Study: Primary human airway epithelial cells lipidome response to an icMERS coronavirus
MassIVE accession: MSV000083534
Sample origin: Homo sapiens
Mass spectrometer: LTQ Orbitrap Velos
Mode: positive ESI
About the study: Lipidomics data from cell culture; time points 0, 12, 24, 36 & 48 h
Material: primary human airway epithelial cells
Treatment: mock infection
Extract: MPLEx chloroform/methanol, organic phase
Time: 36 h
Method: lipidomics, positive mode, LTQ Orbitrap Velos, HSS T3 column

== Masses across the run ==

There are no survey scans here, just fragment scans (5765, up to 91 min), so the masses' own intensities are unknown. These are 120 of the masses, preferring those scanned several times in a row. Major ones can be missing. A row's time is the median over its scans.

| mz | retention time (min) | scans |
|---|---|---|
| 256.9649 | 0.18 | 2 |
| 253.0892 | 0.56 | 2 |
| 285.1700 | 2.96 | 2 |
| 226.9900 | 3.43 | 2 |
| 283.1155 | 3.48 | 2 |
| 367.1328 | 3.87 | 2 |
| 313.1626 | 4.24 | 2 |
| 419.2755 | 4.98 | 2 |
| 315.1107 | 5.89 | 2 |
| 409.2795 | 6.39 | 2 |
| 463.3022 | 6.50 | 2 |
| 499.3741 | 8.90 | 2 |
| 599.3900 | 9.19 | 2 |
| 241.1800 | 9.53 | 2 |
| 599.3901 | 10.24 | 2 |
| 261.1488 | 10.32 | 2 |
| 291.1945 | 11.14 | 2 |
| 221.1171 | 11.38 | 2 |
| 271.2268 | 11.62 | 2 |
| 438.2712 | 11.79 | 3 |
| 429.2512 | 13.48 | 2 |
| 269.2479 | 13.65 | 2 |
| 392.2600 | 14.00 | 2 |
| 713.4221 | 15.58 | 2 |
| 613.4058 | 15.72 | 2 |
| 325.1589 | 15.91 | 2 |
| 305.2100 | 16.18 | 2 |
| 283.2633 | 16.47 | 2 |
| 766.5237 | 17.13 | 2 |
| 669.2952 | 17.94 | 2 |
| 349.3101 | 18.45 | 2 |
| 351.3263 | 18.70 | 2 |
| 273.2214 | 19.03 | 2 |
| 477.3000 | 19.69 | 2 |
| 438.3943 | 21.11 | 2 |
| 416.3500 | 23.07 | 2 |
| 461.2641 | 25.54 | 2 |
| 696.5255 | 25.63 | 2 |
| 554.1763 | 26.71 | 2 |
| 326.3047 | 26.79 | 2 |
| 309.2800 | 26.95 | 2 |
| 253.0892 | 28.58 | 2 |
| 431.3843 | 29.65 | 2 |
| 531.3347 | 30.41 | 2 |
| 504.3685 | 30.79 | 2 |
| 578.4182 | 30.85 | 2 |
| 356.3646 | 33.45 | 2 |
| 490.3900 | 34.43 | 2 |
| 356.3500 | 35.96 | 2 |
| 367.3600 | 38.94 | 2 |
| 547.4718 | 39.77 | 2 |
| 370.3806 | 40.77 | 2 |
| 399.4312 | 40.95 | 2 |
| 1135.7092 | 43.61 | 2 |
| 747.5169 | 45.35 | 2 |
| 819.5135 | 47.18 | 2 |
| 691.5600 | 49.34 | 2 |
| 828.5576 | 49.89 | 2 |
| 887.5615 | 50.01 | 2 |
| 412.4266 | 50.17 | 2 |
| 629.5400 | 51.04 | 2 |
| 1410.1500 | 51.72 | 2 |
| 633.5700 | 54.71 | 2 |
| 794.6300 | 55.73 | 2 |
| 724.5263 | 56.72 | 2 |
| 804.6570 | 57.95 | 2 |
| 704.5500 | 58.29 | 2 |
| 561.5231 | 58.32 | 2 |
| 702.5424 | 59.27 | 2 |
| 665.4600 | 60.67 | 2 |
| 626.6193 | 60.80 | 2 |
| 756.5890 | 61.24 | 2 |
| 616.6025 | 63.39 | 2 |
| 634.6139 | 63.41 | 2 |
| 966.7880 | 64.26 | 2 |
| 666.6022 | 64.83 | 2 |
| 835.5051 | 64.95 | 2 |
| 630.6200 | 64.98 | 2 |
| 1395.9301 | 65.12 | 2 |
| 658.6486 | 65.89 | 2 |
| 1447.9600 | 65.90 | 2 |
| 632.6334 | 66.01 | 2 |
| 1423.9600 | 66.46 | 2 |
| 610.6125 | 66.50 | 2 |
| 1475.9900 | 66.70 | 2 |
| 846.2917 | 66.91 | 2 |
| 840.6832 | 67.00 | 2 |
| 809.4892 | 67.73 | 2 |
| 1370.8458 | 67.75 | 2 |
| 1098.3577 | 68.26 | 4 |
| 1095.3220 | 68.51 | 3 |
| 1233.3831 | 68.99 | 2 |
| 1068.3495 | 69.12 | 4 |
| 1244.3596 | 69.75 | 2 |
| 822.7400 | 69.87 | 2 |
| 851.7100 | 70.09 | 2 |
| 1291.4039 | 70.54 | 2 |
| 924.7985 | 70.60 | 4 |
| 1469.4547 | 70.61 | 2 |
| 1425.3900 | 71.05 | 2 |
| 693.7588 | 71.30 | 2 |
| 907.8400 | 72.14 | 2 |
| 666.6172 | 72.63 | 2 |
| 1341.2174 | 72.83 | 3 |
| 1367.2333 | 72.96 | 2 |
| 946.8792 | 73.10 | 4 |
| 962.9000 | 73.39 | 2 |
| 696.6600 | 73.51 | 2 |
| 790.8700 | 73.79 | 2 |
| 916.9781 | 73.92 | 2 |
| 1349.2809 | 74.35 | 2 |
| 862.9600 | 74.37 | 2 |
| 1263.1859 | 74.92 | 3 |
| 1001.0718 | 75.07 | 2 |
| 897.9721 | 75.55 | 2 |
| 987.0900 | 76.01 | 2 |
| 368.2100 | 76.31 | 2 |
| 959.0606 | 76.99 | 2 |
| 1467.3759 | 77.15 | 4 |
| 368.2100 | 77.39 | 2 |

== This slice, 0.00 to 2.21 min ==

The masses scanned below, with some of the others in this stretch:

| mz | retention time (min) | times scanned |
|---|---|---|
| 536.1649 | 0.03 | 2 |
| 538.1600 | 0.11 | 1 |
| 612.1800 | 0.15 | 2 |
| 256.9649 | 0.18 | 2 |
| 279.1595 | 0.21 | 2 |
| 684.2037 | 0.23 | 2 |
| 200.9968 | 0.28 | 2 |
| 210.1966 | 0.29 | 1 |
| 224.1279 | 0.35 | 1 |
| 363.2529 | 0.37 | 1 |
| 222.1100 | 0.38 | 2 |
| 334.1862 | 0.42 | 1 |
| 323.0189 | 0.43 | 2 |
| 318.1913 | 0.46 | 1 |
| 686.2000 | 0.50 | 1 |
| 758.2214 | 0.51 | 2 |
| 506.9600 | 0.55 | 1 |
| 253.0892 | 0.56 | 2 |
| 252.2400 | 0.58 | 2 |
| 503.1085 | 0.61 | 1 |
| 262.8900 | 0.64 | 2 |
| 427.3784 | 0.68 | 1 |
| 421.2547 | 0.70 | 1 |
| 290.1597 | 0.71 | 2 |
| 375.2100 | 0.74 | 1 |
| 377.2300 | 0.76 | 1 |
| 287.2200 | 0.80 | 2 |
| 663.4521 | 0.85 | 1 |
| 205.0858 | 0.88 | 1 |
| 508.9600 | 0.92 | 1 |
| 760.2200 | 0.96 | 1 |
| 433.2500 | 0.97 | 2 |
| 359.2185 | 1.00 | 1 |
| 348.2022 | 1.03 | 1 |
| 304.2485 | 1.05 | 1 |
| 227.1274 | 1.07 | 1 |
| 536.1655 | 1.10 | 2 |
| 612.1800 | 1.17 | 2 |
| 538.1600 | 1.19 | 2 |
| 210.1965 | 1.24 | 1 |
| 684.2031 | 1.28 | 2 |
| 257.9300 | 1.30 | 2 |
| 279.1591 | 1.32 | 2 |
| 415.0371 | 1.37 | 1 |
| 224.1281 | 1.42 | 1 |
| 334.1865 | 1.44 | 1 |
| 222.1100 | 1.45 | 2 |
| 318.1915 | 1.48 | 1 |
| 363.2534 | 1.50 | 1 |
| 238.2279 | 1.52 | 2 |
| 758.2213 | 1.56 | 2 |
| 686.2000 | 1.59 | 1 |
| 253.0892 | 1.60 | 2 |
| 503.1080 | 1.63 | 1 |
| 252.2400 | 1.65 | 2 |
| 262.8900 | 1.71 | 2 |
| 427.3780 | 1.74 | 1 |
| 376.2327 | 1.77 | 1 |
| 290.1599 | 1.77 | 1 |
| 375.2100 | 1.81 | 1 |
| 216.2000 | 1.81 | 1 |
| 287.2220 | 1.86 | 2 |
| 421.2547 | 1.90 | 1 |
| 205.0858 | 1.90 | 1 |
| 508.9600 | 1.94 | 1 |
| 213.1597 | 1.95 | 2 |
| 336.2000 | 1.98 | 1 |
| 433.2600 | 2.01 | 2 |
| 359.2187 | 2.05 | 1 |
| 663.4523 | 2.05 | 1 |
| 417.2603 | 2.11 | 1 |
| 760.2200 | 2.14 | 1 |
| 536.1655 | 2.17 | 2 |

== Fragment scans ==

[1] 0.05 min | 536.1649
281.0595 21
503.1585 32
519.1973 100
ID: Likely siloxane background ion. A better scan would help confirm this. Estimated probability 0.93.

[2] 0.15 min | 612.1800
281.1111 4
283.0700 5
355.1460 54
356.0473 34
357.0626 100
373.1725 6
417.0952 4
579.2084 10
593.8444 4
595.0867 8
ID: Likely siloxane background ion. A better scan would help confirm this. Estimated probability 0.91.

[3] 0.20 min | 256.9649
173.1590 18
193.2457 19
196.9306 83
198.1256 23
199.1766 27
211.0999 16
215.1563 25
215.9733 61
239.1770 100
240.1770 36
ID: Likely inorganic or metal-containing ion. A better scan would help confirm this. Estimated probability 0.78.

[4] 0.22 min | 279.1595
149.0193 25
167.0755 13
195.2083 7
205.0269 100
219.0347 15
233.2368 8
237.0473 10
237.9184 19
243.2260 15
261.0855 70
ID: Composition C16H23O4+; not identified further. A better scan would help confirm this. Some main peaks are unassigned, so the spectrum may be mixed.

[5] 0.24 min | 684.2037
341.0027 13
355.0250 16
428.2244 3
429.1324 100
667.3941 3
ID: Likely siloxane background ion. A better scan would help confirm this. Estimated probability 0.93.

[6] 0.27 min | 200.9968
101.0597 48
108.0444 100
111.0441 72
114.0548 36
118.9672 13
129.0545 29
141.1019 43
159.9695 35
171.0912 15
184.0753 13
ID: Likely inorganic or metal-containing ion. A better scan would help confirm this. Estimated probability 0.78.

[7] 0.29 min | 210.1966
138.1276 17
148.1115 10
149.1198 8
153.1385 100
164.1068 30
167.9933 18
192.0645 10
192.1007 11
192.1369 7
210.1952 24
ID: Best ion formula, uncertain: C12H24N3+. This spectrum alone may not be enough to confirm it. Estimated probability 0.83.
Annotated peaks: 210.1952: C12H24N3+ (precursor); 153.1385: C9H17N2+ loss of C3H7N; 138.1276: C9H16N+ loss of C3H8N2

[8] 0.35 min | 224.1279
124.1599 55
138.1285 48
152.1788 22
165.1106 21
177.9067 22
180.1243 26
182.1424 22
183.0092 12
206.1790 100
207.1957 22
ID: Best ion formula, uncertain: C12H18NO3+. Some main peaks are unassigned, so the spectrum may be mixed.

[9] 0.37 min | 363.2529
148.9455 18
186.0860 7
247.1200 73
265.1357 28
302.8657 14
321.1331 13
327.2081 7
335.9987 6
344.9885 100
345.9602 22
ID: Best ion formula, uncertain: C22H35O4+. A better scan would help confirm this. Some main peaks are unassigned, so the spectrum may be mixed.

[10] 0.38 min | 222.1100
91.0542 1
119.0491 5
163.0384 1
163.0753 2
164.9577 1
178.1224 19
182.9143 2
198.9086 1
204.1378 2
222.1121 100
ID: Ion C12H16NO3+, likely [M+H]+ of C12H15NO3; structure open. Estimated probability 0.87.
Annotated peaks: 222.1121: C12H16NO3+ (precursor); 178.1224: C11H16NO+ loss of CO2; 163.0753: C10H11O2+ loss of C2H5NO; 163.0384: C9H7O3+ loss of C3H9N; 119.0491: C8H7O+ loss of C4H9NO2; 91.0542: C7H7+ loss of C5H9NO3

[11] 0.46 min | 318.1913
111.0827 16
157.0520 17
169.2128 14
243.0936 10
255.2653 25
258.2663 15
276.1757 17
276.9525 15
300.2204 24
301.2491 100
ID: Best ion formula, uncertain: C15H28NO6+. This spectrum alone may not be enough to confirm it. Some main peaks are unassigned, so the spectrum may be mixed.

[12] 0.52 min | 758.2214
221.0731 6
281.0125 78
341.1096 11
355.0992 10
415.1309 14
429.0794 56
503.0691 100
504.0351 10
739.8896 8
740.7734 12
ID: Likely siloxane background ion. A better scan would help confirm this. Estimated probability 0.93.

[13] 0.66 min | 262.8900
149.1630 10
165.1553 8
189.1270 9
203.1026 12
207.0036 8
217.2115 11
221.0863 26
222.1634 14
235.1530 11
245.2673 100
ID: Likely inorganic or metal-containing ion. A better scan would help confirm this. Estimated probability 0.76.

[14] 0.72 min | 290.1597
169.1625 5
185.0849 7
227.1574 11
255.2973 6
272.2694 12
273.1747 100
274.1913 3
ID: Composition C13H24NO6+; not identified further. A better scan would help confirm this. Some main peaks are unassigned, so the spectrum may be mixed.

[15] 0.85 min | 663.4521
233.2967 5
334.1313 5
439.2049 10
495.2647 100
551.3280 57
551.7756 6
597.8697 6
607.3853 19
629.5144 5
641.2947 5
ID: Formula: undetermined. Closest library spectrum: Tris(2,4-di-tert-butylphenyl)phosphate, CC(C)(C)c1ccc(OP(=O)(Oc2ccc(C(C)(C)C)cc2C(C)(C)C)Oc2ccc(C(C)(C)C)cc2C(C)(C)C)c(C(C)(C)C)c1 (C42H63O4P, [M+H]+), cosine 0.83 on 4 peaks; too weak to name it.

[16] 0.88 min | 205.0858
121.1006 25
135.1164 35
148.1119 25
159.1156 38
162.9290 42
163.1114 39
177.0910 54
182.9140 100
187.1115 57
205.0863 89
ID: Best ion formula, uncertain: C12H13O3+. Another ion of the same compound would help confirm this.

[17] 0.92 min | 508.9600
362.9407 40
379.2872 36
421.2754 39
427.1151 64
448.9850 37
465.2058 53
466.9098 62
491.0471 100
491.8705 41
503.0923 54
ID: Likely inorganic or metal-containing ion. A better scan would help confirm this. Estimated probability 0.63.

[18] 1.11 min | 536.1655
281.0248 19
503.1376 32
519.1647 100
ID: Likely siloxane background ion. A better scan would help confirm this. Estimated probability 0.93.

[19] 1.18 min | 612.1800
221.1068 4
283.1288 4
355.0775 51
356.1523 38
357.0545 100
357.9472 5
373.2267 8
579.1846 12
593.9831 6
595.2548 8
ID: Likely siloxane background ion. A better scan would help confirm this. Estimated probability 0.93.

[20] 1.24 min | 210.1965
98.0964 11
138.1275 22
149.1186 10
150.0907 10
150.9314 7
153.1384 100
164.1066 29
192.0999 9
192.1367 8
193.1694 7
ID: Ion C12H24N3+, likely [M+H]+ of C12H23N3; structure open. A better scan would help confirm this. Estimated probability 0.75.
Annotated peaks: 193.1694: C12H21N2+ loss of NH3; 153.1384: C9H17N2+ loss of C3H7N; 138.1275: C9H16N+ loss of C3H8N2; 98.0964: C6H12N+ loss of C6H12N2

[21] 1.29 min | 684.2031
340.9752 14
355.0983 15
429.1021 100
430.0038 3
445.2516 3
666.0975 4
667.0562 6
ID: Likely siloxane background ion. A better scan would help confirm this. Estimated probability 0.93.

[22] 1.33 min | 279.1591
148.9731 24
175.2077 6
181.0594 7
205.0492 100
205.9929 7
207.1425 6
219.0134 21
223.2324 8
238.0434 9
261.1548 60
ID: Composition C16H23O4+; not identified further. A better scan would help confirm this. Some main peaks are unassigned, so the spectrum may be mixed.

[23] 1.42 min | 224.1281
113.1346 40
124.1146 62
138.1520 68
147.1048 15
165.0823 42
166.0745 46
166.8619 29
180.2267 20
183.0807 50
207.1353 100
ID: Composition C12H18NO3+; not identified further. A better scan would help confirm this. Some main peaks are unassigned, so the spectrum may be mixed.

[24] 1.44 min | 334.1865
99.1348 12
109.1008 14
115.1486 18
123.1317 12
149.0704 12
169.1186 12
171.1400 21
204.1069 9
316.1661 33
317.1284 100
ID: Small ions: 115.1486 C8H19+, 109.1008 C8H13+. Formula: undetermined. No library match.

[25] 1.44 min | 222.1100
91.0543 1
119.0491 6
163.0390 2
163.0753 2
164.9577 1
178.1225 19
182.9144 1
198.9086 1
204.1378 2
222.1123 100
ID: Ion C12H16NO3+, likely [M+H]+ of C12H15NO3; structure open. Estimated probability 0.87.
Annotated peaks: 222.1123: C12H16NO3+ (precursor); 178.1225: C11H16NO+ loss of CO2; 163.0753: C10H11O2+ loss of C2H5NO; 163.0390: C9H7O3+ loss of C3H9N; 119.0491: C8H7O+ loss of C4H9NO2

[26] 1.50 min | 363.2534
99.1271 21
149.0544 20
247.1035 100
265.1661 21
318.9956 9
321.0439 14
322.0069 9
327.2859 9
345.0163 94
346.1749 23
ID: Best ion formula, uncertain: C22H35O4+. A better scan would help confirm this. Some main peaks are unassigned, so the spectrum may be mixed.

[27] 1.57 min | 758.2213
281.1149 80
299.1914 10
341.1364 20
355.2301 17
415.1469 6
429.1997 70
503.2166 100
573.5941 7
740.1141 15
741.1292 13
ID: Likely siloxane background ion. A better scan would help confirm this. Estimated probability 0.93.

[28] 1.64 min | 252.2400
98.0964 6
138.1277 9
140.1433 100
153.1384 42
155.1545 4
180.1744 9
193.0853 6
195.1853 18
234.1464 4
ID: Formula: undetermined. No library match.

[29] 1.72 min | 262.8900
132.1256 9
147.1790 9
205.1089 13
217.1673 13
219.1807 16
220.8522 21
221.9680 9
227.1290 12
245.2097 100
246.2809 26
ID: Likely inorganic or metal-containing ion. A better scan would help confirm this. Estimated probability 0.78.

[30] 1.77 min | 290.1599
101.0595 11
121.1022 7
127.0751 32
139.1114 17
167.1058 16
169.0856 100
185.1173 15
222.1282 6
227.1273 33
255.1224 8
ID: Ion C13H24NO6+, likely [M+NH4]+ of C13H20O6; structure open. Estimated probability 0.85.
Annotated peaks: 255.1224: C13H19O5+ loss of H2O + NH3; 227.1273: C12H19O4+ loss of CH5NO2; 185.1173: C10H17O3+ loss of C3H7NO3; 169.0856: C9H13O3+ loss of C4H11NO3; 167.1058: C10H15O2+ loss of C3H9NO4; 139.1114: C9H15O+ loss of C4H9NO5; 127.0751: C7H11O2+ loss of C6H13NO4; 121.1022: C9H13+ loss of C4H11NO6; 101.0595: C5H9O2+ loss of C8H15NO4

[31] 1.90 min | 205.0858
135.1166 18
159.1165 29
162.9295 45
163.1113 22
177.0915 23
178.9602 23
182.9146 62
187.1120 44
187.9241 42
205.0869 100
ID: Best ion formula, uncertain: C12H13O3+. Another ion of the same compound would help confirm this.

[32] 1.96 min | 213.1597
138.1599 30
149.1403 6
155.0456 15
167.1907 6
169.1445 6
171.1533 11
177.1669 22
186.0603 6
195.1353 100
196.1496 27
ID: Best ion formula, uncertain: C11H21N2O2+. Some main peaks are unassigned, so the spectrum may be mixed.

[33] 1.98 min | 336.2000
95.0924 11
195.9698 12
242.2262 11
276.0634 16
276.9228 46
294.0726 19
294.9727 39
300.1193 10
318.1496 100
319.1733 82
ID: Precursor loses NH3 to 319.1733. Formula: undetermined. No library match.

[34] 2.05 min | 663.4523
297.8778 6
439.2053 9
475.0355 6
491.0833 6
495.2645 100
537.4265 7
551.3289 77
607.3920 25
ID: [M+H]+ of C42H63O4P, probably Tris(2,4-di-tert-butylphenyl)phosphate, CC(C)(C)c1ccc(OP(=O)(Oc2ccc(C(C)(C)C)cc2C(C)(C)C)Oc2ccc(C(C)(C)C)cc2C(C)(C)C)c(C(C)(C)C)c1. Estimated probability 0.80. Class: Organic phosphoric acids and derivatives.
Candidates for C42H63O4P [M+H]+, with the chance of each: Tris(2,4-di-tert-butylphenyl)phosphate, CC(C)(C)c1ccc(OP(=O)(Oc2ccc(C(C)(C)C)cc2C(C)(C)C)Oc2ccc(C(C)(C)C)cc2C(C)(C)C)c(C(C)(C)C)c1 (80%); tris(3,5-ditert-butylphenyl) phosphate, CC(C)(C)c1cc(OP(=O)(Oc2cc(C(C)(C)C)cc(C(C)(C)C)c2)Oc2cc(C(C)(C)C)cc(C(C)(C)C)c2)cc(C(C)(C)C)c1 (4%); none of these (16%)
Annotated peaks: 607.3920: C38H56O4P+ loss of C4H8; 551.3289: C34H48O4P+ loss of C8H16; 495.2645: C30H40O4P+ loss of C12H24; 439.2053: C26H32O4P+

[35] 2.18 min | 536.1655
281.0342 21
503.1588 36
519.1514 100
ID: Likely siloxane background ion. A better scan would help confirm this. Estimated probability 0.93.

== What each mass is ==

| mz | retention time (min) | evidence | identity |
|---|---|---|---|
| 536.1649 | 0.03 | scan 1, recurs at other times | probably a siloxane background ion (perhaps background, or a peak's tail) |
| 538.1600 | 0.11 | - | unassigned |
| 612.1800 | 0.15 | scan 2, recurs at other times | probably a siloxane background ion (perhaps background, or a peak's tail) |
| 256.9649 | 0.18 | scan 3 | probably an inorganic or metal-containing ion |
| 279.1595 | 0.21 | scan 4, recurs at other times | probably C16H23O4+ (the spectrum may be mixed) (perhaps background, or a peak's tail) |
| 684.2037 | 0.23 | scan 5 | probably a siloxane background ion |
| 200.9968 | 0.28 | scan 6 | probably an inorganic or metal-containing ion |
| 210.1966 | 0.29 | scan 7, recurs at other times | tentatively C12H24N3+ (perhaps background, or a peak's tail) |
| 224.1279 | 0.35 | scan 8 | tentatively C12H18NO3+ (the spectrum may be mixed) |
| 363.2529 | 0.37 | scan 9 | tentatively C22H35O4+ (the spectrum may be mixed) |
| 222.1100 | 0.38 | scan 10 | probably C12H15NO3 [M+H]+ |
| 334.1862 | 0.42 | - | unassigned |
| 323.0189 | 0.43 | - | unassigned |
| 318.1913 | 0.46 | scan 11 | tentatively C15H28NO6+ (the spectrum may be mixed) |
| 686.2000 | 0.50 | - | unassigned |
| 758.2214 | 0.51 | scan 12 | probably a siloxane background ion |
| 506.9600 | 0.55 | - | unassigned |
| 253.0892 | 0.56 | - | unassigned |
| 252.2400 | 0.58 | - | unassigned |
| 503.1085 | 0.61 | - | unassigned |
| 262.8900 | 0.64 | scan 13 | probably an inorganic or metal-containing ion |
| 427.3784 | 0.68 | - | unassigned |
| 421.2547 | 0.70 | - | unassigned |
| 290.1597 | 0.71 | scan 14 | probably C13H24NO6+ (the spectrum may be mixed) |
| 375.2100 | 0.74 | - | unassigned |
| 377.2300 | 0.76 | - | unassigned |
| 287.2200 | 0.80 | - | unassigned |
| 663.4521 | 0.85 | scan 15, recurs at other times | unassigned (perhaps background, or a peak's tail) |
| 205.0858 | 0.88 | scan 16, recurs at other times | tentatively C12H13O3+ (perhaps background, or a peak's tail) |
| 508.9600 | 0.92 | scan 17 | probably an inorganic or metal-containing ion |
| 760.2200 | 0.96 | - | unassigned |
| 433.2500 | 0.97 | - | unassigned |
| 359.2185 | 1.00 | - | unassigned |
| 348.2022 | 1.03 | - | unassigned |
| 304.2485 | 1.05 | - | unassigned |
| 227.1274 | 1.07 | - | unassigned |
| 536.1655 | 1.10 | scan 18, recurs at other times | probably a siloxane background ion (perhaps background, or a peak's tail) |
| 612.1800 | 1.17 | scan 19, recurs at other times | probably a siloxane background ion (perhaps background, or a peak's tail) |
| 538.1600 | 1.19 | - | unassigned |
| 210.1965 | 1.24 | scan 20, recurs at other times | probably C12H23N3 [M+H]+ (perhaps background, or a peak's tail) |
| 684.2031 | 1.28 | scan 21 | probably a siloxane background ion |
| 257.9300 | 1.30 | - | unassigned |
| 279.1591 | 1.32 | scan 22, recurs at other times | probably C16H23O4+ (the spectrum may be mixed) (perhaps background, or a peak's tail) |
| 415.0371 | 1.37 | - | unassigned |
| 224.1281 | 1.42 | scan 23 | probably C12H18NO3+ (the spectrum may be mixed) |
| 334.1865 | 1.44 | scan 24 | unassigned |
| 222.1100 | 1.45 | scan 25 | probably C12H15NO3 [M+H]+ |
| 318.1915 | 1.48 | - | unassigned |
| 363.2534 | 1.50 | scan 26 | tentatively C22H35O4+ (the spectrum may be mixed) |
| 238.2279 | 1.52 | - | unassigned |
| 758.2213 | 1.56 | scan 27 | probably a siloxane background ion |
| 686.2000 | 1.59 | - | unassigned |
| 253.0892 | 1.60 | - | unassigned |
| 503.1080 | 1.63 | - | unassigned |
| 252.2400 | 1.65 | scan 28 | unassigned |
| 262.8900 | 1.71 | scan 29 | probably an inorganic or metal-containing ion |
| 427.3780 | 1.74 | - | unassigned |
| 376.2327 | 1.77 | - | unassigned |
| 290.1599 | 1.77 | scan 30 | probably C13H20O6 [M+NH4]+ |
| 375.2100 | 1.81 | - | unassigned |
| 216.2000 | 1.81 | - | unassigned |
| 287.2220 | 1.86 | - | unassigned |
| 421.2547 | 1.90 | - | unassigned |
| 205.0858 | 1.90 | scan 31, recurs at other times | tentatively C12H13O3+ (perhaps background, or a peak's tail) |
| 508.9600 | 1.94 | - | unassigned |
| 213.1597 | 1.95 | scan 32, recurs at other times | tentatively C11H21N2O2+ (the spectrum may be mixed) (perhaps background, or a peak's tail) |
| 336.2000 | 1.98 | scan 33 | unassigned |
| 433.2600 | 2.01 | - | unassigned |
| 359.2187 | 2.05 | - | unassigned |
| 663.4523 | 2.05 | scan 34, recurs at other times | likely Tris(2,4-di-tert-butylphenyl)phosphate, C42H63O4P [M+H]+, usually a lab contaminant (perhaps background, or a peak's tail) |
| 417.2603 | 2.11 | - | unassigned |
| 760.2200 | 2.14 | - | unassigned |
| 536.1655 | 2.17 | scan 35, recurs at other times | probably a siloxane background ion (perhaps background, or a peak's tail) |